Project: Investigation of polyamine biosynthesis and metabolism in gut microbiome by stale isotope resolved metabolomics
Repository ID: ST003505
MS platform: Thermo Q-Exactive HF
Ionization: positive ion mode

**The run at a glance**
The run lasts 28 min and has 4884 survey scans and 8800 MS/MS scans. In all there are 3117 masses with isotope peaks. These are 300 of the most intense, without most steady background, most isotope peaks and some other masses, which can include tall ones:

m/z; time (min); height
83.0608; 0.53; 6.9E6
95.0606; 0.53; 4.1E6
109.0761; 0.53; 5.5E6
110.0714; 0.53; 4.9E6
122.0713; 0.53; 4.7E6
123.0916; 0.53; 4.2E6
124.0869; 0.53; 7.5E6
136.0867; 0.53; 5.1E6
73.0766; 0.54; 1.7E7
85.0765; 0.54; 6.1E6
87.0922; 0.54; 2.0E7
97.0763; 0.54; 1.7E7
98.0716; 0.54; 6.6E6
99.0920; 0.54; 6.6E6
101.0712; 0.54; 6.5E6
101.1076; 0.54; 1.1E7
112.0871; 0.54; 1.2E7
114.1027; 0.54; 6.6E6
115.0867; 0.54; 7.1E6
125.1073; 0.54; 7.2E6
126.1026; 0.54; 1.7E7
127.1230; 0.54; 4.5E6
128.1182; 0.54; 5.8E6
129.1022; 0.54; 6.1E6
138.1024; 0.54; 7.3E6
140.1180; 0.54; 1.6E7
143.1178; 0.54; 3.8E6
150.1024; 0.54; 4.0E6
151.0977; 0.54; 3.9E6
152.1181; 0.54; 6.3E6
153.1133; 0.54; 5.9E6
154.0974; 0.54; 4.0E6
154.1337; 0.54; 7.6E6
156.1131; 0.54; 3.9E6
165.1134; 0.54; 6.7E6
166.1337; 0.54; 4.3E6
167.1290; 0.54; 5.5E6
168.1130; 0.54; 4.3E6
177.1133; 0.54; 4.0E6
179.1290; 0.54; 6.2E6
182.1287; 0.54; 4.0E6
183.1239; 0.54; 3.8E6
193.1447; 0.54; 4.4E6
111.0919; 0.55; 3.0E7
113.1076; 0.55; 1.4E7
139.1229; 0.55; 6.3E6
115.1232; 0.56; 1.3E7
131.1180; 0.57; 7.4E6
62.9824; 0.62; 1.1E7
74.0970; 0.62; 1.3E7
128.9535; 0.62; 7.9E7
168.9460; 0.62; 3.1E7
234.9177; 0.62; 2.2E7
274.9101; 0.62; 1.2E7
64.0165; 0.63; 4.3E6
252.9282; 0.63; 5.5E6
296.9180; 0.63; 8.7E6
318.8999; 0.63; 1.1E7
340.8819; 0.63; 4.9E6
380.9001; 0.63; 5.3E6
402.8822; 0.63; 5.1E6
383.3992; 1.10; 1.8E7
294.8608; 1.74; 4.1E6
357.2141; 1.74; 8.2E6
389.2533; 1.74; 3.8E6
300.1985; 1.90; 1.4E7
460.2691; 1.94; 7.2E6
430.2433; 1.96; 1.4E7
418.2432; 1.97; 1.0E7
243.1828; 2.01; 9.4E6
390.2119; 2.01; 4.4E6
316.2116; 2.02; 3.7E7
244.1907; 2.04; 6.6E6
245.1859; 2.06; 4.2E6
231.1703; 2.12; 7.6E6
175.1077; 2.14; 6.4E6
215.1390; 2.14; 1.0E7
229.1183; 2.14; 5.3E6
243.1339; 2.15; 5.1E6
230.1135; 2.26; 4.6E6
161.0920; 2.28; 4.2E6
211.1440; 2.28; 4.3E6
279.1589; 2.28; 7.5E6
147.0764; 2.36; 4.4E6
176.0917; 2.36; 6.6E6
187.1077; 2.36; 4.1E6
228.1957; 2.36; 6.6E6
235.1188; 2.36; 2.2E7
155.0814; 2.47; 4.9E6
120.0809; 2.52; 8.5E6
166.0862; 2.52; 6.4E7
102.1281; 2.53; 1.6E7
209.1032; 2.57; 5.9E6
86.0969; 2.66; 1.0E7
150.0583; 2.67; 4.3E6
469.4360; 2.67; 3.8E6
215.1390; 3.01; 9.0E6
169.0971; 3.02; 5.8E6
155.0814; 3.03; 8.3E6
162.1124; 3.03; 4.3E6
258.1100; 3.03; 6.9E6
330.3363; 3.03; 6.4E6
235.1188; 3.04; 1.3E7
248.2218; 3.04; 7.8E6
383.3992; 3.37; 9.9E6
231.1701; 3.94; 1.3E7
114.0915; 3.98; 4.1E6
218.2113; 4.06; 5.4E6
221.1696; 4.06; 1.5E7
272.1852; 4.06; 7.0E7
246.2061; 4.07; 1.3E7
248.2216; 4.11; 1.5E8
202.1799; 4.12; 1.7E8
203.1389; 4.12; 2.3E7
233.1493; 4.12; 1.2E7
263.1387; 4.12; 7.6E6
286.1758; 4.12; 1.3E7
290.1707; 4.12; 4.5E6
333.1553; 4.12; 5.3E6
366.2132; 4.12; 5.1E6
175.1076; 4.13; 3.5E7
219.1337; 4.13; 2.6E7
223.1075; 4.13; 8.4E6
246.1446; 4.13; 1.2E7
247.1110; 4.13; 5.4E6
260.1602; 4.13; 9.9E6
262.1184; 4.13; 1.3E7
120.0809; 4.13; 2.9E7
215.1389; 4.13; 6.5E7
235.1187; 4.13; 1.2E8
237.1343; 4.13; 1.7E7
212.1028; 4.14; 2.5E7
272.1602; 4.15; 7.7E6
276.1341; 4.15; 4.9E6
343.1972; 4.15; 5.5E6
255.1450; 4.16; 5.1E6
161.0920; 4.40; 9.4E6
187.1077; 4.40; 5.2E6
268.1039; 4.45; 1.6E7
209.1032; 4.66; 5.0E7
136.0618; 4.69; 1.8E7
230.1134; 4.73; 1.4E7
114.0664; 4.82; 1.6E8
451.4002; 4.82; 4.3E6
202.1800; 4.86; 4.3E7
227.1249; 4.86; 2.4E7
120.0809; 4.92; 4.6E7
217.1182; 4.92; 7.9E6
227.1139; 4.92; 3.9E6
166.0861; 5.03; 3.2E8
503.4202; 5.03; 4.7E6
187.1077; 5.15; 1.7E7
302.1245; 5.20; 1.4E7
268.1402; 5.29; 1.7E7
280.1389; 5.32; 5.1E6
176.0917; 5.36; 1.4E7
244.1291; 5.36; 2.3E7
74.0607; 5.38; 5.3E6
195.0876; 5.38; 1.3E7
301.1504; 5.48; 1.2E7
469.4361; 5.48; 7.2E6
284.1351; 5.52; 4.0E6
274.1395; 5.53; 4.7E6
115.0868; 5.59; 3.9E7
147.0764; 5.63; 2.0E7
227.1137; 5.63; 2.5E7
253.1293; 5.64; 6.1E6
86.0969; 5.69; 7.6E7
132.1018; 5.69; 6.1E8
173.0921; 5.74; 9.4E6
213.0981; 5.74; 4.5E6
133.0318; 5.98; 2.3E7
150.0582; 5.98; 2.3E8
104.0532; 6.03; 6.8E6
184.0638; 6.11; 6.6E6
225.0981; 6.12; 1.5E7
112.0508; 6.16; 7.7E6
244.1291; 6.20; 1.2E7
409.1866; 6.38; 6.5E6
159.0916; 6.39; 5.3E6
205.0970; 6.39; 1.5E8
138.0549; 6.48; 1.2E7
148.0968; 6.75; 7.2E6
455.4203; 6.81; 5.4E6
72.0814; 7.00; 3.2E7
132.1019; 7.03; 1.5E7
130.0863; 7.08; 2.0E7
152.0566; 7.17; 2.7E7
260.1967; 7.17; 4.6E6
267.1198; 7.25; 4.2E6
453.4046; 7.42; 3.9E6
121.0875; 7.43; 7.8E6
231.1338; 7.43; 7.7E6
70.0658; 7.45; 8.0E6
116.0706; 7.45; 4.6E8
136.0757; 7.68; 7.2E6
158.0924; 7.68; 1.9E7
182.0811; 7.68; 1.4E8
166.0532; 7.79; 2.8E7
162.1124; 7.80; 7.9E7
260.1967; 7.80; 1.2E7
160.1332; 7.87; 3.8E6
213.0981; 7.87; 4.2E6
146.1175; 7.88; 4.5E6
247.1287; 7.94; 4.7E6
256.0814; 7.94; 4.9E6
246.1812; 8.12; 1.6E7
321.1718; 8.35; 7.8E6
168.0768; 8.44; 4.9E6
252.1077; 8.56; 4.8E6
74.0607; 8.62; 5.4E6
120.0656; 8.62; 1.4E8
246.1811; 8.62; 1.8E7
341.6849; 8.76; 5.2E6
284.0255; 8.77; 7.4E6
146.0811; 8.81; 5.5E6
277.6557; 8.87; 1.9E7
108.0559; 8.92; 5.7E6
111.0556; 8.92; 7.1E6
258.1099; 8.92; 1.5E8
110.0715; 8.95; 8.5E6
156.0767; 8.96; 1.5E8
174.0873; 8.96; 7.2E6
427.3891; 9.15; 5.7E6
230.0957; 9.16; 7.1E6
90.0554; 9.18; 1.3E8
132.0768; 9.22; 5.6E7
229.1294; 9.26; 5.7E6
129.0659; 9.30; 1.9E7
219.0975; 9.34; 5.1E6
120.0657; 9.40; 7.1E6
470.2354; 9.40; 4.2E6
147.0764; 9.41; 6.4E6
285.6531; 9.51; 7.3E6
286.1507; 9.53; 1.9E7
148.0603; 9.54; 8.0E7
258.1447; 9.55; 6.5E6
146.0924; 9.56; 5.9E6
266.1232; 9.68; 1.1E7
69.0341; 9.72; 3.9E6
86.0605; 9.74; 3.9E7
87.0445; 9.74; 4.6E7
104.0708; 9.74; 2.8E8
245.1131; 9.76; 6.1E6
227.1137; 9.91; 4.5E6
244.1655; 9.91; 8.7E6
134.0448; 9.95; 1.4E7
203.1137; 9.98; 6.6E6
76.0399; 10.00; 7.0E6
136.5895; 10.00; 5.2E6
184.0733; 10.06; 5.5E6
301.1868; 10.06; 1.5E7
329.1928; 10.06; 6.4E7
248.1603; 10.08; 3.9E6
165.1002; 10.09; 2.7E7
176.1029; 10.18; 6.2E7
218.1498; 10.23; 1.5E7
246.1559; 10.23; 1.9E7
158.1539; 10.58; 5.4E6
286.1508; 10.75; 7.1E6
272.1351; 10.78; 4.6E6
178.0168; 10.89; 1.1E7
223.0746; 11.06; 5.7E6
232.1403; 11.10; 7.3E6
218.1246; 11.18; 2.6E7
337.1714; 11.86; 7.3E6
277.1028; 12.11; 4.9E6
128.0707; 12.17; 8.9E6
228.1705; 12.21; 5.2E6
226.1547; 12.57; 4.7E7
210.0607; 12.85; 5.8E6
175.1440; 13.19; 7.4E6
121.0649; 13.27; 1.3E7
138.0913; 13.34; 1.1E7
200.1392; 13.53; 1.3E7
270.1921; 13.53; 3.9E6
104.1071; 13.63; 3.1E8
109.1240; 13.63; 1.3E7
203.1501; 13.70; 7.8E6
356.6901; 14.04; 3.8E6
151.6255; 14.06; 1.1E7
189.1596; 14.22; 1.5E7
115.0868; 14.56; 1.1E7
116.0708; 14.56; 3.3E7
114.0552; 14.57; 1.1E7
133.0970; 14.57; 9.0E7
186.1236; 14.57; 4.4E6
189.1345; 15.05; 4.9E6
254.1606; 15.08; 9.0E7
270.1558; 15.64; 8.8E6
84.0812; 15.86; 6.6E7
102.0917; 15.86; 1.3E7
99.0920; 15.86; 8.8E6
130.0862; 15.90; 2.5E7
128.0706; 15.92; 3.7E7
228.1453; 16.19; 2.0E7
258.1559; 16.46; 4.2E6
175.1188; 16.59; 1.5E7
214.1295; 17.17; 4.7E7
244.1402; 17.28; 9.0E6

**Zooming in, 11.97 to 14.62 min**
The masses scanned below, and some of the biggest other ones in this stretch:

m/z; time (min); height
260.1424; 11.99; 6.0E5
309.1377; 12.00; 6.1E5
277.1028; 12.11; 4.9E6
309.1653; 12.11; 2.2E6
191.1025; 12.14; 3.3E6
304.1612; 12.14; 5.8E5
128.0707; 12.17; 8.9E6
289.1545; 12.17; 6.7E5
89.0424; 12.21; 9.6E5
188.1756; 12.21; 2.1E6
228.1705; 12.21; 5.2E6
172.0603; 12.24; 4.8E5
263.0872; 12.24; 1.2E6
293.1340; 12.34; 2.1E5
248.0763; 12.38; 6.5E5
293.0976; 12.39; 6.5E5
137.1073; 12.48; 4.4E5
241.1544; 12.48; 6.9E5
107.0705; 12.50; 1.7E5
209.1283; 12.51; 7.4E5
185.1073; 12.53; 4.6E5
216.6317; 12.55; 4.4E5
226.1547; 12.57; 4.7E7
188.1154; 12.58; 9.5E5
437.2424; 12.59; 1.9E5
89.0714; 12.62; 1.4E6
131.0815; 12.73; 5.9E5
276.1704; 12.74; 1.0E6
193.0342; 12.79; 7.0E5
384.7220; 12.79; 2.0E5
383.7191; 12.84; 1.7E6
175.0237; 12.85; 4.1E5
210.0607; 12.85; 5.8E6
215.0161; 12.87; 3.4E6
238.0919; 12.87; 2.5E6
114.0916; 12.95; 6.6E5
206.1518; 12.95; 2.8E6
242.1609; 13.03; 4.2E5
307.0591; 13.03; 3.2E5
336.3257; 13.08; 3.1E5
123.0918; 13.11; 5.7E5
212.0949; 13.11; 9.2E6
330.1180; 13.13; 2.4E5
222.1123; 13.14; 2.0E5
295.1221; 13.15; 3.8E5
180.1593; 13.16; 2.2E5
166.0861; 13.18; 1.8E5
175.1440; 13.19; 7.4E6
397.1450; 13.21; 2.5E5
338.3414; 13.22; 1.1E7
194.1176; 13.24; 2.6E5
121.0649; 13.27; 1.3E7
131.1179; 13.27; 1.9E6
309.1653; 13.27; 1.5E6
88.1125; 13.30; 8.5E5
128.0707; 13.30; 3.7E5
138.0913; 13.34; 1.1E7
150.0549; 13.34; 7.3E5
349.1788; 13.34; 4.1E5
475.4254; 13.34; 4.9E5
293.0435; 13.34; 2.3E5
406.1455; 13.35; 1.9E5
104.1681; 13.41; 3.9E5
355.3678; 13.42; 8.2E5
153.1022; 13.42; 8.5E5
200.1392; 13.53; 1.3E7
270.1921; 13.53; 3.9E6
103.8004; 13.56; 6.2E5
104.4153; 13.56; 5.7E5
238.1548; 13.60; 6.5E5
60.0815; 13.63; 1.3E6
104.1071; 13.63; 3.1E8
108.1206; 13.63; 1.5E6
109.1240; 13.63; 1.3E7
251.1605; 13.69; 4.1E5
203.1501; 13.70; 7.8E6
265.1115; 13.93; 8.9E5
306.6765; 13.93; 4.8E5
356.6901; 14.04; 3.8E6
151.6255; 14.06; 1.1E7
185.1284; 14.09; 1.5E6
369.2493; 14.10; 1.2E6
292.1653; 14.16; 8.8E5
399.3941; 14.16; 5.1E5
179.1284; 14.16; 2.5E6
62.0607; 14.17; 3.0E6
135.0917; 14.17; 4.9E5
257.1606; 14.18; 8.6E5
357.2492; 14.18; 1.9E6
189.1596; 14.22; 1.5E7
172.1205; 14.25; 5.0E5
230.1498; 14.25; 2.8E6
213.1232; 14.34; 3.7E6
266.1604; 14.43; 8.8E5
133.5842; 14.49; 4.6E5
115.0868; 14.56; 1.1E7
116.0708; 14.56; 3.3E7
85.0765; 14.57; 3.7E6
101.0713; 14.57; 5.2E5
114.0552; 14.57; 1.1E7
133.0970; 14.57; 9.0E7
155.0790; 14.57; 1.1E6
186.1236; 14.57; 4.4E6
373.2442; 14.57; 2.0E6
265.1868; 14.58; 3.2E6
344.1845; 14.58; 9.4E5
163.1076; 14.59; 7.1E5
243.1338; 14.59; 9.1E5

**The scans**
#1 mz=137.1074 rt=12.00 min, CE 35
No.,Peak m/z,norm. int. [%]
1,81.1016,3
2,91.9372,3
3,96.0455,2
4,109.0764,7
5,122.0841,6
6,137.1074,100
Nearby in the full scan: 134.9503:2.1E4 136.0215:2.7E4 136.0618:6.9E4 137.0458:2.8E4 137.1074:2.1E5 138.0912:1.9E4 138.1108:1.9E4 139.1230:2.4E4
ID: Ion C8H13N2+, likely [M+H]+ of C8H12N2; structure open. Estimated probability 0.83.
Ranked candidates for C8H12N2 [M+H]+: 2-ethyl-3,5-dimethylpyrazine, CCc1ncc(C)nc1C (0.41); 3-Ethyl-2,5-dimethylpyrazine, CCc1nc(C)cnc1C (0.10); 2,5-diethylpyrazine, CCc1cnc(CC)cn1 (0.08); not listed (0.41)
Peak assignments: 109.0764 C6H9N2+; 122.0841 C7H10N2+•; 137.1074 C8H13N2+ (precursor)

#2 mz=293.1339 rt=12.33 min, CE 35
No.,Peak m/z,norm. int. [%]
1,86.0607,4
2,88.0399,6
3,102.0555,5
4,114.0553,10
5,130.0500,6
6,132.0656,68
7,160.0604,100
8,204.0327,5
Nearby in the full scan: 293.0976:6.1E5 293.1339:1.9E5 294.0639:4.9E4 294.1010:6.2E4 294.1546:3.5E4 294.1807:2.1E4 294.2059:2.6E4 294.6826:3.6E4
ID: By mass alone: 132.0656 C5H10NO3+, 130.0500 C5H8NO3+, 114.0553 C5H8NO2+, 102.0555 C4H8NO2+, 88.0399 C3H6NO2+. The spectrum may be mixed.

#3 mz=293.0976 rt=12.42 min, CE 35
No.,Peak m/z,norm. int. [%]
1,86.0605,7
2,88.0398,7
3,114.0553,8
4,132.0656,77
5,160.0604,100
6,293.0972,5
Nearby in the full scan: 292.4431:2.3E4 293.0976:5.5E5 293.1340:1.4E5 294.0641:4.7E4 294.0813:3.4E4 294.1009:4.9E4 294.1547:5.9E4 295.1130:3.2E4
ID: C10H16N2O8, seen as [M+H]+. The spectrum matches EDTA, O=C(O)CN(CCN(CC(=O)O)CC(=O)O)CC(=O)O (MSI level 2).
Peak assignments: 86.0605 C4H8NO+; 88.0398 C3H6NO2+; 114.0553 C5H8NO2+; 132.0656 C5H10NO3+; 160.0604 C6H10NO4+ (piece *CCN(CC(=O)O)CC(=O)O); 293.0972 C10H17N2O8+ (precursor)

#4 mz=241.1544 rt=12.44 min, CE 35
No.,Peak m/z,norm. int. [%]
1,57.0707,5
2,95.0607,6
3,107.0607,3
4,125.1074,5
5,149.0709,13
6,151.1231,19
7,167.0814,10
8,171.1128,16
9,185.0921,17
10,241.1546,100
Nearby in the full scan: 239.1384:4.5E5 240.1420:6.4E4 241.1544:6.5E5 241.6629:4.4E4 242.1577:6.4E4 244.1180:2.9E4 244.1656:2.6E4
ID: Ion C12H21N2O3+, likely [M+H]+ of C12H20N2O3; structure open. Estimated probability 0.93.
Ranked candidates for C12H20N2O3 [M+H]+: Pirbuterol, CC(C)(C)NCC(O)c1ccc(O)c(CO)n1 (0.15); not listed (0.85)
Peak assignments: 57.0707 C4H9+; 95.0607 C5H7N2+; 107.0607 C6H7N2+; 125.1074 C7H13N2+; 151.1231 C9H15N2+; 167.0814 C8H11N2O2+; 171.1128 C8H15N2O2+; 185.0921 C8H13N2O3+; 241.1546 C12H21N2O3+ (precursor)

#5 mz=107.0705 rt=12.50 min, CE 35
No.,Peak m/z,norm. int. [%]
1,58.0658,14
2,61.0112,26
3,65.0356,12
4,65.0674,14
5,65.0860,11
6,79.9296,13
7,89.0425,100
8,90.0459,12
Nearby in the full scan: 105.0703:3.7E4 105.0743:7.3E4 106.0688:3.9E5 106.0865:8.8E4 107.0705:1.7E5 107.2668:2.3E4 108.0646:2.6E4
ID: Best ion formula, uncertain: C4H11O3+. May be an in-source fragment. Some main peaks are unassigned, so the spectrum may be mixed.

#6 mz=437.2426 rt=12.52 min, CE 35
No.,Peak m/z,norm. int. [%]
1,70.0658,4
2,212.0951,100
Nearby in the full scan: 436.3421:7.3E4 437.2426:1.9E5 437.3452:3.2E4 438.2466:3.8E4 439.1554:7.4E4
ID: Ranked ion formulas (unconfirmed): C18H37N4O6S+, score 0.15.

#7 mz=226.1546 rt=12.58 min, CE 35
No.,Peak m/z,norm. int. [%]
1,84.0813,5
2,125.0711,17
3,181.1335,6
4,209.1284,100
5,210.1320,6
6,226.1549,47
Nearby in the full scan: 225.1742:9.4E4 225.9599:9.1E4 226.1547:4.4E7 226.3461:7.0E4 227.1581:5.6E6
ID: Ion C11H20N3O2+, likely [M+H]+ of C11H19N3O2; structure open. Estimated probability 0.98.
Ranked candidates for C11H19N3O2 [M+H]+: NCCCCC1NC(=O)C2CCCN2C1=O (0.40); not listed (0.60)
Peak assignments: 84.0813 C5H10N+; 125.0711 C6H9N2O+; 181.1335 C10H17N2O+; 209.1284 C11H17N2O2+; 226.1549 C11H20N3O2+ (precursor)

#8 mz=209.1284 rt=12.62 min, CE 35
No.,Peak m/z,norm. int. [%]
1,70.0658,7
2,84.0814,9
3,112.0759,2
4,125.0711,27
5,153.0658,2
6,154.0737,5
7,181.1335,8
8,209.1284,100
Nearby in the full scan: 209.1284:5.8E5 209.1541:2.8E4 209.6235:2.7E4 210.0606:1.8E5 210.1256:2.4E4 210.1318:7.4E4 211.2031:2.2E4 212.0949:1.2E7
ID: Appears at about the same time as scan 7, and together they fit one molecule, C11H19N3O2, as [M+H]+ there and [M+H-NH3]+ here. The ion is then C11H17N2O2+.
Peak assignments: 70.0658 C4H8N+; 84.0814 C5H10N+; 112.0759 C6H10NO+; 125.0711 C6H9N2O+; 153.0658 C7H9N2O2+; 154.0737 C7H10N2O2+•; 181.1335 C10H17N2O+; 209.1284 C11H17N2O2+ (precursor)

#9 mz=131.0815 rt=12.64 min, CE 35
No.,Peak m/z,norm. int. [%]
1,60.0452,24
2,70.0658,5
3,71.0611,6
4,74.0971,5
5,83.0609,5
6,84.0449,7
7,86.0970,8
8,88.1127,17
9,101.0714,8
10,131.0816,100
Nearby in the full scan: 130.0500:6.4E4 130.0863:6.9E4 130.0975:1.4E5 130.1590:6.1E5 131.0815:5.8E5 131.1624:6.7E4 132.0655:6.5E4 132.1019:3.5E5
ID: The ion is C5H11N2O2+. Estimated probability 0.94.
Peak assignments: 60.0452 C2H6NO+; 70.0658 C4H8N+; 71.0611 C3H7N2+; 83.0609 C4H7N2+; 84.0449 C4H6NO+; 101.0714 C4H9N2O+; 131.0816 C5H11N2O2+ (precursor)

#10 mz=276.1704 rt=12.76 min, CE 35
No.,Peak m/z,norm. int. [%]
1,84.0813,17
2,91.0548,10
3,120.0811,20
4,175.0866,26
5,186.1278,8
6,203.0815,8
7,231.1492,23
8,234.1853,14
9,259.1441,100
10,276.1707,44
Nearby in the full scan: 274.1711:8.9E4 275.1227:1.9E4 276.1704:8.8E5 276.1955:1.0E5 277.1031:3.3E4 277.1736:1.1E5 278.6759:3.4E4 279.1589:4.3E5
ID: The ion is C15H22N3O2+. Estimated probability 0.98.
Peak assignments: 84.0813 C5H10N+; 91.0548 C7H7+; 120.0811 C8H10N+; 175.0866 C10H11N2O+; 186.1278 C13H16N+; 203.0815 C11H11N2O2+; 231.1492 C14H19N2O+; 259.1441 C15H19N2O2+; 276.1707 C15H22N3O2+ (precursor)

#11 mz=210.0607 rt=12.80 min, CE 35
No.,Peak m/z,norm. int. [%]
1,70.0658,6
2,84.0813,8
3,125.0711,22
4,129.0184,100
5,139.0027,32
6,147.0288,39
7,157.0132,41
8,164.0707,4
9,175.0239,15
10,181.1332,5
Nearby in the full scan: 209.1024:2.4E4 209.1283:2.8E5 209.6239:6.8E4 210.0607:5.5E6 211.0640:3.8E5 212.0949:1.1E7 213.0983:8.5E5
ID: The ion is C6H12NO7+. Estimated probability 1.00.
Peak assignments: 129.0184 C5H5O4+; 147.0288 C5H7O5+; 157.0132 C6H5O5+; 175.0239 C6H7O6+

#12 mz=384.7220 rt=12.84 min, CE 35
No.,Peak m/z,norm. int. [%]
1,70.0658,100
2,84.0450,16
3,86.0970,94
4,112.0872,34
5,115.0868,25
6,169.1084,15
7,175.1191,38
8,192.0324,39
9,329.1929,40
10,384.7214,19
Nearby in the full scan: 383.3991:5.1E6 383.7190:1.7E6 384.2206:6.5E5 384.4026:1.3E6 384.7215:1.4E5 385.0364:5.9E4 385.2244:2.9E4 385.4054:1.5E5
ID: By mass alone: 169.1084 C7H13N4O+, 115.0868 C5H11N2O+, 112.0872 C5H10N3+, 86.0970 C5H12N+, 84.0450 C4H6NO+, 70.0658 C4H8N+. Possible markers: 86.0970 (leucine or isoleucine immonium), 84.0450 (glutamate or glutamine fragment), 70.0658 (proline immonium). The spectrum may be mixed.

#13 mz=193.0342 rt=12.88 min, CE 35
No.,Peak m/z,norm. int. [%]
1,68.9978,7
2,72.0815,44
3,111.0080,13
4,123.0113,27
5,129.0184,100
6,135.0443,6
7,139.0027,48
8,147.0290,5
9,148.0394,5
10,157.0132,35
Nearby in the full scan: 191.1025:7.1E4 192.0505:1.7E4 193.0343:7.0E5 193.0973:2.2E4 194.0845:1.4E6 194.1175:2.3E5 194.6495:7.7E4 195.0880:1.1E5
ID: Comes out with scan 11, and together they fit one molecule, C6H8O7, as [M+NH4]+ there and [M+H]+ here. [M+H]+ of C6H8O7, probably Citric acid, O=C(O)CC(O)(CC(=O)O)C(=O)O. Estimated probability 0.72.
Ranked candidates for C6H8O7 [M+H]+: Citric acid, O=C(O)CC(O)(CC(=O)O)C(=O)O (0.72); 2-(dioxiran-3-ylmethyl)-2-hydroxybutanedioic acid, O=C(O)CC(O)(CC1OO1)C(=O)O (0.12); 2-[(3R)-3,5,5-trihydroxy-2-oxooxolan-3-yl]acetic acid, O=C(O)CC1(O)CC(O)(O)OC1=O (0.04); not listed (0.12)
Peak assignments: 68.9978 C3HO2+; 111.0080 C5H3O3+; 129.0184 C5H5O4+; 147.0290 C5H7O5+; 157.0132 C6H5O5+

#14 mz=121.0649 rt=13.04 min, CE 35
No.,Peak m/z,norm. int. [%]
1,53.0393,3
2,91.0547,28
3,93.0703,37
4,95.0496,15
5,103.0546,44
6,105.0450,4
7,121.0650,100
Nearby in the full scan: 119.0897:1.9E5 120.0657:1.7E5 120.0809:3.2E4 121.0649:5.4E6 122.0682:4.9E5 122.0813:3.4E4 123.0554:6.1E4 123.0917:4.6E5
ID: The ion is C8H9O+. Estimated probability 1.00.
Peak assignments: 53.0393 C4H5+; 91.0547 C7H7+; 93.0703 C7H9+; 95.0496 C6H7O+; 103.0546 C8H7+; 121.0650 C8H9O+ (precursor)

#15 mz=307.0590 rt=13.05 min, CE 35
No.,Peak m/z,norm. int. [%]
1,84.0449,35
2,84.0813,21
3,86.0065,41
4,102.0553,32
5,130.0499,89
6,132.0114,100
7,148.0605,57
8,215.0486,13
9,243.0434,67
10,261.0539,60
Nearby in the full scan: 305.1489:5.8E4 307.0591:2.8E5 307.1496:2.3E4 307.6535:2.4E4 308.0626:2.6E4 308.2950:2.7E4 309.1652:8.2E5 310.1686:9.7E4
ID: Ion C10H15N2O7S+, likely [M+H]+ of C10H14N2O7S; structure open. Estimated probability 0.98. Likely class: Carboxylic acids and derivatives.
Ranked candidates for C10H14N2O7S [M+H]+: O=C(O)CCC(NC(=O)C1CSC(C(=O)O)N1)C(=O)O (in silico) (0.16); O=C(O)CCC(NC(=O)C1NC(C(=O)O)CS1)C(=O)O (in silico) (0.06); not listed (0.78)
Peak assignments: 84.0449 C4H6NO+; 84.0813 C5H10N+; 86.0065 C3H4NS+; 102.0553 C4H8NO2+; 130.0499 C5H8NO3+; 132.0114 C4H6NO2S+; 148.0605 C5H10NO4+; 215.0486 C8H11N2O3S+; 243.0434 C9H11N2O4S+; 261.0539 C9H13N2O5S+

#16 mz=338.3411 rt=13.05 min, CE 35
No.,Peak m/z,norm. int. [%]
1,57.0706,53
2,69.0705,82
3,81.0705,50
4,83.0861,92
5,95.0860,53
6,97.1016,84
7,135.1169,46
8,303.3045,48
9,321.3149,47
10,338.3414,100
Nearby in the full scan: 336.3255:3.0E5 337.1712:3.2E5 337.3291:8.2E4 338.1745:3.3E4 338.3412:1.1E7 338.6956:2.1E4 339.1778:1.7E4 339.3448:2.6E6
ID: The ion is C22H44NO+. Estimated probability 1.00.
Peak assignments: 57.0706 C4H9+; 69.0705 C5H9+; 81.0705 C6H9+; 83.0861 C6H11+; 95.0860 C7H11+; 97.1016 C7H13+; 135.1169 C10H15+; 303.3045 C22H39+; 338.3414 C22H44NO+ (precursor)

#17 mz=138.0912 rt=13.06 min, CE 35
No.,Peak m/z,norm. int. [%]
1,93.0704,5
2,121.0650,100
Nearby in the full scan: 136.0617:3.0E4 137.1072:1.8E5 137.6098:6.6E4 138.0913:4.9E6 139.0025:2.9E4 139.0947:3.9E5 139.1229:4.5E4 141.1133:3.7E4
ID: The ion is C8H12NO+. Estimated probability 1.00.
Peak assignments: 93.0704 C7H9+; 121.0650 C8H9O+

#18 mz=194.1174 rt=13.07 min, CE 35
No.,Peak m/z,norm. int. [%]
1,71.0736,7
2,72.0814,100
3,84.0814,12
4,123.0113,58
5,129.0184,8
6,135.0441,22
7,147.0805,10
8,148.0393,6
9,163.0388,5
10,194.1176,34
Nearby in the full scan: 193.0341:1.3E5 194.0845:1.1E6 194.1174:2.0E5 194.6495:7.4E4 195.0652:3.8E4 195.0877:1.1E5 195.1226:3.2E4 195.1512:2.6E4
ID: The ion is C11H16NO2+. Estimated probability 1.00.
Peak assignments: 72.0814 C4H10N+; 84.0814 C5H10N+; 135.0441 C8H7O2+; 147.0805 C10H11O+; 194.1176 C11H16NO2+ (precursor)

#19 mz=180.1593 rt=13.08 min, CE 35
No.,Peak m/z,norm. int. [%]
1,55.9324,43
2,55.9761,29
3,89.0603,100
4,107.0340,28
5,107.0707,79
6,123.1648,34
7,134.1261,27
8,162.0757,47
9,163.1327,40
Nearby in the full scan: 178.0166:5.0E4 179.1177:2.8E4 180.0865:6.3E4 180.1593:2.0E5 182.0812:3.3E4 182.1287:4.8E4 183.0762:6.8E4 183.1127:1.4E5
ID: The ion is C8H22NO3+. Estimated probability 0.97.
Peak assignments: 89.0603 C4H9O2+; 107.0707 C4H11O3+; 163.1327 C8H19O3+

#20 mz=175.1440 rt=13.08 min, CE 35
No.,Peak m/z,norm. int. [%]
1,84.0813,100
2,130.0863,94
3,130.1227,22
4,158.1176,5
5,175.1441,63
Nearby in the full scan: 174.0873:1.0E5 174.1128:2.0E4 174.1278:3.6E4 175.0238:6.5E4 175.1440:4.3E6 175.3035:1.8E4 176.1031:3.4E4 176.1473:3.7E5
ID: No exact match. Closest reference: N-Methyllysine, CNCCCCC(N)C(=O)O ([M+H]+ 161.1285), shifted by +14.0157 (+CH2). (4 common, 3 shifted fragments) Formula C8H18N2O2, [M+H]+. Most simply one more CH2 (methylated form or homolog), position undetermined.
Peak assignments: 84.0813 C5H10N+; 130.0863 C6H12NO2+; 130.1227 C7H16NO+; 158.1176 C8H16NO2+; 175.1441 C8H19N2O2+ (precursor)

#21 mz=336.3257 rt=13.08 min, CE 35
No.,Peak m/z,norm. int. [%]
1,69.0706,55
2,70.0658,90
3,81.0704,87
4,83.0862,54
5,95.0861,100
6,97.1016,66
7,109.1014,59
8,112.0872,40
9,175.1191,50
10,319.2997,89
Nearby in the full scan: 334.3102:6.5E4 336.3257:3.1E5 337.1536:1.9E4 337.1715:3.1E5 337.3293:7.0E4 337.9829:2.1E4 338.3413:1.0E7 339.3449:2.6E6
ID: The ion is C22H42NO+. Estimated probability 0.94.
Peak assignments: 69.0706 C5H9+; 70.0658 C4H8N+; 81.0704 C6H9+; 83.0862 C6H11+; 95.0861 C7H11+; 97.1016 C7H13+; 109.1014 C8H13+; 319.2997 C22H39O+

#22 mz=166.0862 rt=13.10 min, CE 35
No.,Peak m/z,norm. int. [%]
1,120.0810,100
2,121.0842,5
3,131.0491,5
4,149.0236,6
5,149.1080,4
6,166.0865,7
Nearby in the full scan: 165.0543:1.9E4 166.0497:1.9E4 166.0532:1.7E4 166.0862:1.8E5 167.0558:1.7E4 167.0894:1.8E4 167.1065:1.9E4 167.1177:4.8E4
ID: The ion is C9H12NO2+. May be an in-source fragment. Estimated probability 1.00.
Peak assignments: 120.0810 C8H10N+; 131.0491 C9H7O+; 166.0865 C9H12NO2+ (precursor)

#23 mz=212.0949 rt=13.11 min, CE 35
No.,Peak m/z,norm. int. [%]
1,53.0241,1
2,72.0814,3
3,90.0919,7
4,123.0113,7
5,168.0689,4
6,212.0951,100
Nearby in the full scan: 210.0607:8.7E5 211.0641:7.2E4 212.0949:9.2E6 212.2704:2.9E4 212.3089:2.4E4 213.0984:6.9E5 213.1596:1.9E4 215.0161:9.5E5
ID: The ion is C7H18NO4S+. Estimated probability 1.00.
Peak assignments: 72.0814 C4H10N+; 90.0919 C4H12NO+; 123.0113 C3H7O3S+; 168.0689 C5H14NO3S+; 212.0951 C7H18NO4S+ (precursor)

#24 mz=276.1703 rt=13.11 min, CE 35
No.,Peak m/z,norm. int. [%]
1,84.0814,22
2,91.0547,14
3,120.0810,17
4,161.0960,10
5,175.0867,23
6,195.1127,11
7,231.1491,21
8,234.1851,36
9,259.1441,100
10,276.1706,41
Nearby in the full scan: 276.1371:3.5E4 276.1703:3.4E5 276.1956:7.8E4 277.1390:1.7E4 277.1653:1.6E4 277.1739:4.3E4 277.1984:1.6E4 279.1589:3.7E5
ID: The ion is C15H22N3O2+. Estimated probability 0.98. Likely class: Carboxylic acids and derivatives.
Peak assignments: 84.0814 C5H10N+; 91.0547 C7H7+; 120.0810 C8H10N+; 161.0960 C11H13O+; 175.0867 C10H11N2O+; 195.1127 C10H15N2O2+; 231.1491 C14H19N2O+; 259.1441 C15H19N2O2+; 276.1706 C15H22N3O2+ (precursor)

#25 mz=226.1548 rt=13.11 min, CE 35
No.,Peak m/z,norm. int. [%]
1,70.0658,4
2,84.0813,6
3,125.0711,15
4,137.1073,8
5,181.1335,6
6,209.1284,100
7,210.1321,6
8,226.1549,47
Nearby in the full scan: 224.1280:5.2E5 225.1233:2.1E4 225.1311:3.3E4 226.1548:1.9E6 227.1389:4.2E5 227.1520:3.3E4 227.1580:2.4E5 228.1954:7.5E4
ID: Ion C11H20N3O2+, likely [M+H]+ of C11H19N3O2; structure open. Estimated probability 0.98.
Ranked candidates for C11H19N3O2 [M+H]+: NCCCCC1NC(=O)C2CCCN2C1=O (0.40); not listed (0.60)
Peak assignments: 70.0658 C4H8N+; 84.0813 C5H10N+; 125.0711 C6H9N2O+; 137.1073 C8H13N2+; 181.1335 C10H17N2O+; 209.1284 C11H17N2O2+; 226.1549 C11H20N3O2+ (precursor)

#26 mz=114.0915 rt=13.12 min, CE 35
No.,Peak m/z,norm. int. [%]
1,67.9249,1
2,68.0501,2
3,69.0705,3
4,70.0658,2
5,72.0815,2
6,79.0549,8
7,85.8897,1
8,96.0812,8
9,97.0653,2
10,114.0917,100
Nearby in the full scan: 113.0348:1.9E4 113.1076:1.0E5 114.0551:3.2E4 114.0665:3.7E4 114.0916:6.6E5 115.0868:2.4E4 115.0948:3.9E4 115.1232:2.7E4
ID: The ion is C6H12NO+. Estimated probability 1.00.
Peak assignments: 68.0501 C4H6N+; 69.0705 C5H9+; 70.0658 C4H8N+; 72.0815 C4H10N+; 79.0549 C6H7+; 96.0812 C6H10N+; 97.0653 C6H9O+; 114.0917 C6H12NO+ (precursor)

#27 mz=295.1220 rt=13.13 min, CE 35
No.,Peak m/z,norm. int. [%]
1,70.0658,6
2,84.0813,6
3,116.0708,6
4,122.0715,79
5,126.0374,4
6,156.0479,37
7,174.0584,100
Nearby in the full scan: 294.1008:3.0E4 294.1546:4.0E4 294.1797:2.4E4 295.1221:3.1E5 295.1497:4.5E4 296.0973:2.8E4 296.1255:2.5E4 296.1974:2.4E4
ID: Ion C13H19N4O2S+, likely [M]+ of C13H19N4O2S; structure open. Estimated probability 0.87.
Ranked candidates for C13H19N4O2S [M]+: Cc1ncc(C[n+]2c(CO)sc(CCO)c2C)c(N)n1 (in silico) (0.10); Cc1ncc(C[n+]2csc(CCOCO)c2C)c(N)n1 (0.08); Cc1ncc(C[n+]2cc(CCO)sc2CCO)c(N)n1 (in silico) (0.03); not listed (0.79)
Peak assignments: 70.0658 C4H8N+; 84.0813 C5H10N+; 116.0708 C5H10NO2+; 122.0715 C6H8N3+; 126.0374 C6H8NS+; 156.0479 C7H10NOS+; 174.0584 C7H12NO2S+

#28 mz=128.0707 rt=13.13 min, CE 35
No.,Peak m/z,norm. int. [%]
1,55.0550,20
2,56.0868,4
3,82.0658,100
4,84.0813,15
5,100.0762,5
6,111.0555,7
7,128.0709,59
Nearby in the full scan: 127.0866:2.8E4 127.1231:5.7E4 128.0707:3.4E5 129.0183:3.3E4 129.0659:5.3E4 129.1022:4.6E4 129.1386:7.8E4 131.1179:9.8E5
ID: The ion is C6H10NO2+. Estimated probability 1.00.
Ranked candidates: O=C(O)C1=NCCCC1 as [M+H]+ (0.16); Isoguvacine, O=C(O)C1=CCNCC1 as [M+H]+ (0.07); O=C(O)C1CCC(O)CN1 as [M+H-H2O]+ (0.04); 4-Methylene-proline, C=C1CNC(C(=O)O)C1 as [M+H]+ (0.04); not listed (0.69)
Peak assignments: 55.0550 C4H7+; 82.0658 C5H8N+; 84.0813 C5H10N+; 100.0762 C5H10NO+; 128.0709 C6H10NO2+ (precursor)

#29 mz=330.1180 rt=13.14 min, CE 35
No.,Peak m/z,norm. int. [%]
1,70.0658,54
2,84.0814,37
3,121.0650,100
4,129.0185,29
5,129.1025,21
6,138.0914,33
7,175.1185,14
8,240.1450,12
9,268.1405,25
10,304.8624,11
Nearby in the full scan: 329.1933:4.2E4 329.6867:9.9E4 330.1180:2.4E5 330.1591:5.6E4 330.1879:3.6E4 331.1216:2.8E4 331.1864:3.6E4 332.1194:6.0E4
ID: The ion is C14H20NO8+. Estimated probability 0.93.
Ranked candidates for C14H19NO8 [M+H]+: O=C(O)C(O)C(O)C(O)C(O)C(=O)NCCc1ccc(O)cc1 (in silico) (0.15); NCCc1ccc(OC(=O)C(O)C(O)C(O)C(O)C(=O)O)cc1 (in silico) (0.03); not listed (0.82)
Peak assignments: 70.0658 C4H8N+; 84.0814 C5H10N+; 121.0650 C8H9O+; 129.0185 C5H5O4+; 138.0914 C8H12NO+

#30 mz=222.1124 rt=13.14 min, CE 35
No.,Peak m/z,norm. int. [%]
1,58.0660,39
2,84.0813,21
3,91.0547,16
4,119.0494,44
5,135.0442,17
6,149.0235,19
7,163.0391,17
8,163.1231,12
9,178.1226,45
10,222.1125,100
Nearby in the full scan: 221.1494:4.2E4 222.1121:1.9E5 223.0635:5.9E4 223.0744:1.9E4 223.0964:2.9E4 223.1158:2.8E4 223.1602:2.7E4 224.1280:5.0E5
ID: The ion is C12H16NO3+. Estimated probability 0.99.
Peak assignments: 58.0660 C3H8N+; 84.0813 C5H10N+; 91.0547 C7H7+; 119.0494 C8H7O+; 135.0442 C8H7O2+; 149.0235 C8H5O3+; 163.0391 C9H7O3+; 178.1226 C11H16NO+; 222.1125 C12H16NO3+ (precursor)

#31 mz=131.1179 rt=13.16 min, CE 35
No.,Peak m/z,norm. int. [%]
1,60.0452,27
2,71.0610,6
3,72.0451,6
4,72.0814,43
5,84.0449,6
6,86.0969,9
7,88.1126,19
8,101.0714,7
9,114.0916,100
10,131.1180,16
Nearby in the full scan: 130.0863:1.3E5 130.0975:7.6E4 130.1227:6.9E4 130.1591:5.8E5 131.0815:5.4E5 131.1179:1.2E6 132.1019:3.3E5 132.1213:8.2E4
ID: [M+H]+ of C6H14N2O. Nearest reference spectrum N-acetylputrescine, CC(=O)NCCCCN; the fit is partial, so an isomer is as likely.
Peak assignments: 60.0452 C2H6NO+; 72.0451 C3H6NO+; 72.0814 C4H10N+; 86.0969 C5H12N+; 114.0916 C6H12NO+; 131.1180 C6H15N2O+ (precursor)

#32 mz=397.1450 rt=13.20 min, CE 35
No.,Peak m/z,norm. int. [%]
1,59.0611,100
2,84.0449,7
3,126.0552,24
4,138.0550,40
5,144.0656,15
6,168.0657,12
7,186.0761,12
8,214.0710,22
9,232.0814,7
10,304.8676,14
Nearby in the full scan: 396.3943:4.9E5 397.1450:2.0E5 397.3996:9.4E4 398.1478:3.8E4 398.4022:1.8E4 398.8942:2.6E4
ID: Best ion formula, uncertain: C14H25N2O11+. Estimated probability 0.65. The spectrum may be mixed.
Peak assignments: 59.0611 C2H7N2+; 84.0449 C4H6NO+; 126.0552 C6H8NO2+; 138.0550 C7H8NO2+; 144.0656 C6H10NO3+; 168.0657 C8H10NO3+; 186.0761 C8H12NO4+; 214.0710 C9H12NO5+; 232.0814 C9H14NO6+

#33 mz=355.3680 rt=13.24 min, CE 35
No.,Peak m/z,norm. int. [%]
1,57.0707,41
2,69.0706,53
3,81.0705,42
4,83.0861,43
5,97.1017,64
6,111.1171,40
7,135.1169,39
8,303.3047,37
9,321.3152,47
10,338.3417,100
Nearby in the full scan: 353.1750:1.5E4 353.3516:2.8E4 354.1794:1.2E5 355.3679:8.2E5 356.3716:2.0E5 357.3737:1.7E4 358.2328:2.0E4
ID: The ion is C22H47N2O+. Estimated probability 0.99.
Peak assignments: 57.0707 C4H9+; 69.0706 C5H9+; 81.0705 C6H9+; 83.0861 C6H11+; 97.1017 C7H13+; 111.1171 C8H15+; 135.1169 C10H15+; 338.3417 C22H44NO+

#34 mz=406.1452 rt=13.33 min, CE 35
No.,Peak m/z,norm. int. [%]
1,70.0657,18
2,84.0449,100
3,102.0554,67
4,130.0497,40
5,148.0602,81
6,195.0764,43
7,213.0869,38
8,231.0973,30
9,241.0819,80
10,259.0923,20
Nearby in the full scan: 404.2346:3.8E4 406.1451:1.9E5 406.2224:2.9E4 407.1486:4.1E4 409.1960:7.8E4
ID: Tentatively H-Glu-Glu-Glu-OH, NC(CCC(=O)O)C(=O)NC(CCC(=O)O)C(=O)NC(CCC(=O)O)C(=O)O or a related isomer (C15H23N3O10, [M+H]+). Estimated probability 0.70.
Peak assignments: 70.0657 C4H8N+; 84.0449 C4H6NO+; 102.0554 C4H8NO2+; 130.0497 C5H8NO3+; 148.0602 C5H10NO4+; 195.0764 C9H11N2O3+; 213.0869 C9H13N2O4+; 231.0973 C9H15N2O5+; 241.0819 C10H13N2O5+; 259.0923 C10H15N2O6+

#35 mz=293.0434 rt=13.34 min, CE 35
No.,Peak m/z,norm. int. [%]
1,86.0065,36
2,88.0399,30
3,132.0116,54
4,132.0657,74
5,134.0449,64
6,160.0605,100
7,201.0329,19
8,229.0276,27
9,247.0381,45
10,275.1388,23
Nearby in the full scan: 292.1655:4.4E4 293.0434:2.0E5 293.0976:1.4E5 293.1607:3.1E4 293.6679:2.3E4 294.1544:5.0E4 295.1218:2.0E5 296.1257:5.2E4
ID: Ion C9H13N2O7S+, likely [M+H]+ of C9H12N2O7S; structure open. Estimated probability 0.98.
Ranked candidates for C9H12N2O7S [M+H]+: O=C(O)CC(NC(=O)C1CSC(C(=O)O)N1)C(=O)O (in silico) (0.20); not listed (0.80)
Peak assignments: 86.0065 C3H4NS+; 88.0399 C3H6NO2+; 132.0116 C4H6NO2S+; 132.0657 C5H10NO3+; 134.0449 C4H8NO4+; 160.0605 C6H10NO4+; 201.0329 C7H9N2O3S+; 229.0276 C8H9N2O4S+; 247.0381 C8H11N2O5S+

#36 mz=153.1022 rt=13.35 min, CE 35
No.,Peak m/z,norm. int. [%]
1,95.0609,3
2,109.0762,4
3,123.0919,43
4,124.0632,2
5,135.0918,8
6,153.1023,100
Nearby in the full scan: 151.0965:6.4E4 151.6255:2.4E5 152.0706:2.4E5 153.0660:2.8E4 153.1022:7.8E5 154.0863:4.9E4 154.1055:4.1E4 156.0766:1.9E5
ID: Ion C8H13N2O+, likely [M+H]+ of C8H12N2O; structure open. Estimated probability 0.89.
Ranked candidates for C8H12N2O [M+H]+: 2-(3,6-dimethylpyrazin-2-yl)ethanol, Cc1cnc(C)c(CCO)n1 (0.14); CCc1cncc(CCO)n1 (in silico) (0.04); Cc1cnc(CCO)c(C)n1 (in silico) (0.03); CCc1cnc(CCO)cn1 (in silico) (0.03); not listed (0.76)
Peak assignments: 95.0609 C5H7N2+; 109.0762 C6H9N2+; 123.0919 C7H11N2+; 135.0918 C8H11N2+; 153.1023 C8H13N2O+ (precursor)

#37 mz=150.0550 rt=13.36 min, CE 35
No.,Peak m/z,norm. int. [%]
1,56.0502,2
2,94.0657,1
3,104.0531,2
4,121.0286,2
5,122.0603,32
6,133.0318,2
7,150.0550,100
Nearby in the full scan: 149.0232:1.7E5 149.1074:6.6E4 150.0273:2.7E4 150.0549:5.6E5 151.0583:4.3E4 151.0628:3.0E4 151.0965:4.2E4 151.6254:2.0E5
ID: The ion is C8H8NO2+. Estimated probability 0.99.
Peak assignments: 94.0657 C6H8N+; 121.0286 C7H5O2+; 122.0603 C7H8NO+; 150.0550 C8H8NO2+ (precursor)

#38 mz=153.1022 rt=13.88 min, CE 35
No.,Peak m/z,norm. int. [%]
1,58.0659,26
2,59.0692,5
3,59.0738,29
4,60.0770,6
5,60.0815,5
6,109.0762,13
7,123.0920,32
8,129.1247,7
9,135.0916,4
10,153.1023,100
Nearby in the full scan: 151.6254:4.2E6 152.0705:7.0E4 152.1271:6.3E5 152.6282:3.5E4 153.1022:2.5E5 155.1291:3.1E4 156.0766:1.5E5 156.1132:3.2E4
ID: Best ion formula, uncertain: C8H13N2O+. Estimated probability 0.81.
Peak assignments: 58.0659 C3H8N+; 60.0815 C3H10N+; 109.0762 C6H9N2+; 123.0920 C7H11N2+; 135.0916 C8H11N2+; 153.1023 C8H13N2O+ (precursor)

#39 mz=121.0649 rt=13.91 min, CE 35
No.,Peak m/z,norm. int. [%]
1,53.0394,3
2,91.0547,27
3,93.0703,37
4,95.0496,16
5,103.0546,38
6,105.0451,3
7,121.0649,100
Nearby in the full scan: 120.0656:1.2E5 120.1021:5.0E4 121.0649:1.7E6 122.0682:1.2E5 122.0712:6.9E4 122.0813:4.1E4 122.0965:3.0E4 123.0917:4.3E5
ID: This mass peaks at the same time as that of scan 17, which has this ion among its fragments, so it may be a piece broken off in the ion source. From this scan alone: The ion is C8H9O+. Estimated probability 1.00.
Peak assignments: 53.0394 C4H5+; 91.0547 C7H7+; 93.0703 C7H9+; 95.0496 C6H7O+; 103.0546 C8H7+; 121.0649 C8H9O+ (precursor)

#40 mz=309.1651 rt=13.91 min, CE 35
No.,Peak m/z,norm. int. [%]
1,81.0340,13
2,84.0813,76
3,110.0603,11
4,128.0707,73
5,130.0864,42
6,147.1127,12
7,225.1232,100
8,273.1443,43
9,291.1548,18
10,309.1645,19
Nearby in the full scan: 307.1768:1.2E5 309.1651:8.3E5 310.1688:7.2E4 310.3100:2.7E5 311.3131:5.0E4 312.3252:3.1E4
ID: C12H24N2O7, seen as [M+H]+. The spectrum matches fructosyl-lysine, NC(CCCCNCC(=O)C(O)C(O)C(O)CO)C(=O)O (MSI level 2).
Peak assignments: 81.0340 C5H5O+; 84.0813 C5H10N+; 110.0603 C6H8NO+; 128.0707 C6H10NO2+; 130.0864 C6H12NO2+ (piece *CCCCC(N)C(=O)O); 147.1127 C6H15N2O2+ (piece *NCCCCC(N)C(=O)O); 225.1232 C11H17N2O3+; 273.1443 C12H21N2O5+; 291.1548 C12H23N2O6+; 309.1645 C12H25N2O7+ (precursor)

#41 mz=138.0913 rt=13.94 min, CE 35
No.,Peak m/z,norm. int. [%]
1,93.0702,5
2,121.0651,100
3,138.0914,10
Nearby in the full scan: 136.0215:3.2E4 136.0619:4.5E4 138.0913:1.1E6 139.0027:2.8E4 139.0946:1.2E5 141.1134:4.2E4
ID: The ion is C8H12NO+. Estimated probability 1.00. Likely class: Benzene and substituted derivatives.
Peak assignments: 93.0702 C7H9+; 121.0651 C8H9O+; 138.0914 C8H12NO+ (precursor)

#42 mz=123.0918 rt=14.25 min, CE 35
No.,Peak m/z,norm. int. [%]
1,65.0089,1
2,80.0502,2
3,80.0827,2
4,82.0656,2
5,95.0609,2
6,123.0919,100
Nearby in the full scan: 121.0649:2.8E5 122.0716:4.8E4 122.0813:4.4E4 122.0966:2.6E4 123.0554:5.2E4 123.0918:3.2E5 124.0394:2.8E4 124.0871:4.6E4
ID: The ion is C7H11N2+. Estimated probability 1.00.
Peak assignments: 80.0502 C5H6N+; 82.0656 C5H8N+; 95.0609 C5H7N2+; 123.0919 C7H11N2+ (precursor)

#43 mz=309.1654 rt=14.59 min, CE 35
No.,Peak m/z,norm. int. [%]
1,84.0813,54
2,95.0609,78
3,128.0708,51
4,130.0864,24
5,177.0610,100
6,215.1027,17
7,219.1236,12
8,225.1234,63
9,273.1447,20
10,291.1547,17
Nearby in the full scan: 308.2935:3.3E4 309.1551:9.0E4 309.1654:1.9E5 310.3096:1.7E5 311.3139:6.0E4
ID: Best ion formula, uncertain: C12H25N2O7+. This spectrum alone may not be enough to confirm it. Estimated probability 0.84.
Ranked candidates for C12H24N2O7 [M+H]+: fructosyl-lysine, NC(CCCCNCC(=O)C(O)C(O)C(O)CO)C(=O)O (0.22); not listed (0.78)
Peak assignments: 84.0813 C5H10N+; 95.0609 C5H7N2+; 128.0708 C6H10NO2+; 130.0864 C6H12NO2+; 215.1027 C9H15N2O4+; 219.1236 C10H19O5+; 225.1234 C11H17N2O3+; 273.1447 C12H21N2O5+

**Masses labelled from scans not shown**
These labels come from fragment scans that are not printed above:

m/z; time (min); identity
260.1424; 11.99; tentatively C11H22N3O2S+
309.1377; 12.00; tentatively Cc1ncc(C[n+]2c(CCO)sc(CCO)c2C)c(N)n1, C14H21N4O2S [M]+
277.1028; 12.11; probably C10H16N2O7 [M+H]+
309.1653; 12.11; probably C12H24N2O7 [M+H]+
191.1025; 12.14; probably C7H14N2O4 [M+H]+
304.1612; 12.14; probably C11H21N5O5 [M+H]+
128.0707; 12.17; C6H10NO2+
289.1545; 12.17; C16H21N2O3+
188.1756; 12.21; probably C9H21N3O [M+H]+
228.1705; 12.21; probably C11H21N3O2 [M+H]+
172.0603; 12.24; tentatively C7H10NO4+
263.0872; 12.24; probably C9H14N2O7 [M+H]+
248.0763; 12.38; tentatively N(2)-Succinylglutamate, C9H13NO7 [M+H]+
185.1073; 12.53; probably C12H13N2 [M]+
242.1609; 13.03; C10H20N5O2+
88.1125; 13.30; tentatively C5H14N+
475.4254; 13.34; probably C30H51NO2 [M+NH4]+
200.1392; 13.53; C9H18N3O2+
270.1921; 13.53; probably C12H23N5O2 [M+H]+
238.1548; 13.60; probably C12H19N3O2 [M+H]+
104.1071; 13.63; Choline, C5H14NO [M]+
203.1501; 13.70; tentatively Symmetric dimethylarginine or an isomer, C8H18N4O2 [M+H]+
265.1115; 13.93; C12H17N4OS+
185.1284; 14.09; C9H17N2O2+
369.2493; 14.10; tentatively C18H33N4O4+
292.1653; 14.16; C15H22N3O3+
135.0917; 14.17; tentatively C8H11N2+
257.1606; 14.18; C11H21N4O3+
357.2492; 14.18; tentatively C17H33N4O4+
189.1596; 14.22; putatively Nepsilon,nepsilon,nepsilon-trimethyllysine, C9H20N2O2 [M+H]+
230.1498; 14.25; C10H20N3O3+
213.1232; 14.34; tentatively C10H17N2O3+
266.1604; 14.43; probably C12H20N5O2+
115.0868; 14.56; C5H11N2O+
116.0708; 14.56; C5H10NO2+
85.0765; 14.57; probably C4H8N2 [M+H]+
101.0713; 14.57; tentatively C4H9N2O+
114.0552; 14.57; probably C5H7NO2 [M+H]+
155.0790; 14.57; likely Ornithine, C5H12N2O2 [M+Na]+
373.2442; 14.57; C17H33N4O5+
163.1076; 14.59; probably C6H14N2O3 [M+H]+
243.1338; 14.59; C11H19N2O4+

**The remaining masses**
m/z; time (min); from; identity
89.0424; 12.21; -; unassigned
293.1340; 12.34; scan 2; unassigned
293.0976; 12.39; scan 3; putatively EDTA, C10H16N2O8 [M+H]+, usually a lab contaminant
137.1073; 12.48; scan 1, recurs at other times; probably C8H12N2 [M+H]+ (perhaps background, or a peak's tail)
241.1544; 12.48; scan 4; probably C12H20N2O3 [M+H]+
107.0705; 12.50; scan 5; tentatively C4H11O3+ (the spectrum may be mixed)
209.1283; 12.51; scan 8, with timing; probably [M+H-NH3]+ of the molecule that gives 226.1547 (C11H19N3O2)
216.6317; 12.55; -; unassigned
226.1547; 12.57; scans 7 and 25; probably C11H19N3O2 [M+H]+
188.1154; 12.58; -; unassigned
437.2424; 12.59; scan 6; unassigned
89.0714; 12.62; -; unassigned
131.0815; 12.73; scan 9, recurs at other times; C5H11N2O2+ (perhaps background, or a peak's tail)
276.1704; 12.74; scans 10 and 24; C15H22N3O2+
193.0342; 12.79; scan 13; likely Citric acid, C6H8O7 [M+H]+
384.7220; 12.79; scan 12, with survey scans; probably an isotope peak of 383.7191
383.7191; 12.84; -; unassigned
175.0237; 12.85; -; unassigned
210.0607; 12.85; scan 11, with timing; probably [M+NH4]+ of the molecule that gives 193.0342 (likely Citric acid)
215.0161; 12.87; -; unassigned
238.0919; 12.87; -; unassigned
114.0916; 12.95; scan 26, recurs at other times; C6H12NO+ (perhaps background, or a peak's tail)
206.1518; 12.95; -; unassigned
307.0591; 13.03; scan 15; probably C10H14N2O7S [M+H]+
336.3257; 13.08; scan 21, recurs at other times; C22H42NO+ (perhaps background, or a peak's tail)
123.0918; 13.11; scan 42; C7H11N2+
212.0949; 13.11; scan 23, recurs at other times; C7H18NO4S+ (perhaps background, or a peak's tail)
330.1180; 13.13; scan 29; C14H20NO8+
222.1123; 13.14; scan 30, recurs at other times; C12H16NO3+ (perhaps background, or a peak's tail)
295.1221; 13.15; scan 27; probably C13H19N4O2S [M]+
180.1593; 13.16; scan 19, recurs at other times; C8H22NO3+ (perhaps background, or a peak's tail)
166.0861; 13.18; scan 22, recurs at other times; C9H12NO2+ (perhaps background, or a peak's tail)
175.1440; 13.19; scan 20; probably C8H18N2O2 [M+H]+
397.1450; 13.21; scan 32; tentatively C14H25N2O11+ (the spectrum may be mixed)
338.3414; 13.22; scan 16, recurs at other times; C22H44NO+ (perhaps background, or a peak's tail)
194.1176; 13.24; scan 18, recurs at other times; C11H16NO2+ (perhaps background, or a peak's tail)
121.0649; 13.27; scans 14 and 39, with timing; C8H9O+, probably an in-source fragment of the molecule that gives 138.0913 (C8H12NO+)
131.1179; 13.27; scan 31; tentatively N-acetylputrescine or an isomer, C6H14N2O [M+H]+
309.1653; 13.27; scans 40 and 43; putatively fructosyl-lysine, C12H24N2O7 [M+H]+
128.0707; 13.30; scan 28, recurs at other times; C6H10NO2+ (perhaps background, or a peak's tail)
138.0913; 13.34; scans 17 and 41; C8H12NO+
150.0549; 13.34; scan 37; C8H8NO2+
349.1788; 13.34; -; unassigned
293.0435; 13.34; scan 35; probably C9H12N2O7S [M+H]+
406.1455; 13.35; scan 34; tentatively H-Glu-Glu-Glu-OH or an isomer, C15H23N3O10 [M+H]+
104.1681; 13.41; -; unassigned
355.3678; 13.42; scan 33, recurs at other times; C22H47N2O+ (perhaps background, or a peak's tail)
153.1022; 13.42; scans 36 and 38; probably C8H12N2O [M+H]+
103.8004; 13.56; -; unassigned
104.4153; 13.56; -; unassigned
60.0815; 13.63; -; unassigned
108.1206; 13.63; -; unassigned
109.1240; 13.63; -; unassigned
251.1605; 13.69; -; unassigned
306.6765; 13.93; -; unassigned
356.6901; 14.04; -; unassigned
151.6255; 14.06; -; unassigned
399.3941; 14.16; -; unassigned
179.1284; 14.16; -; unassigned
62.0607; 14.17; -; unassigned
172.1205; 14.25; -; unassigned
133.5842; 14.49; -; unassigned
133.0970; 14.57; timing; probably [M+H]+ of the molecule that gives 155.0790 (likely Ornithine)
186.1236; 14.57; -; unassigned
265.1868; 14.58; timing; probably [2M+H]+ of the molecule that gives 155.0790 (likely Ornithine)
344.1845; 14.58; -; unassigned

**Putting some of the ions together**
- At 12.57 min, 2 masses probably come from one molecule, C11H19N3O2: 226.1547 [M+H]+ and 209.1283 [M+H-NH3]+.
- At 12.79 min, 2 masses probably come from one molecule, likely Citric acid (C6H8O7): 193.0342 [M+H]+ and 210.0607 [M+NH4]+.
- At 14.57 min, 3 masses probably come from one molecule, likely Ornithine (C5H12N2O2): 155.0790 [M+Na]+, 133.0970 [M+H]+ and 265.1868 [2M+H]+.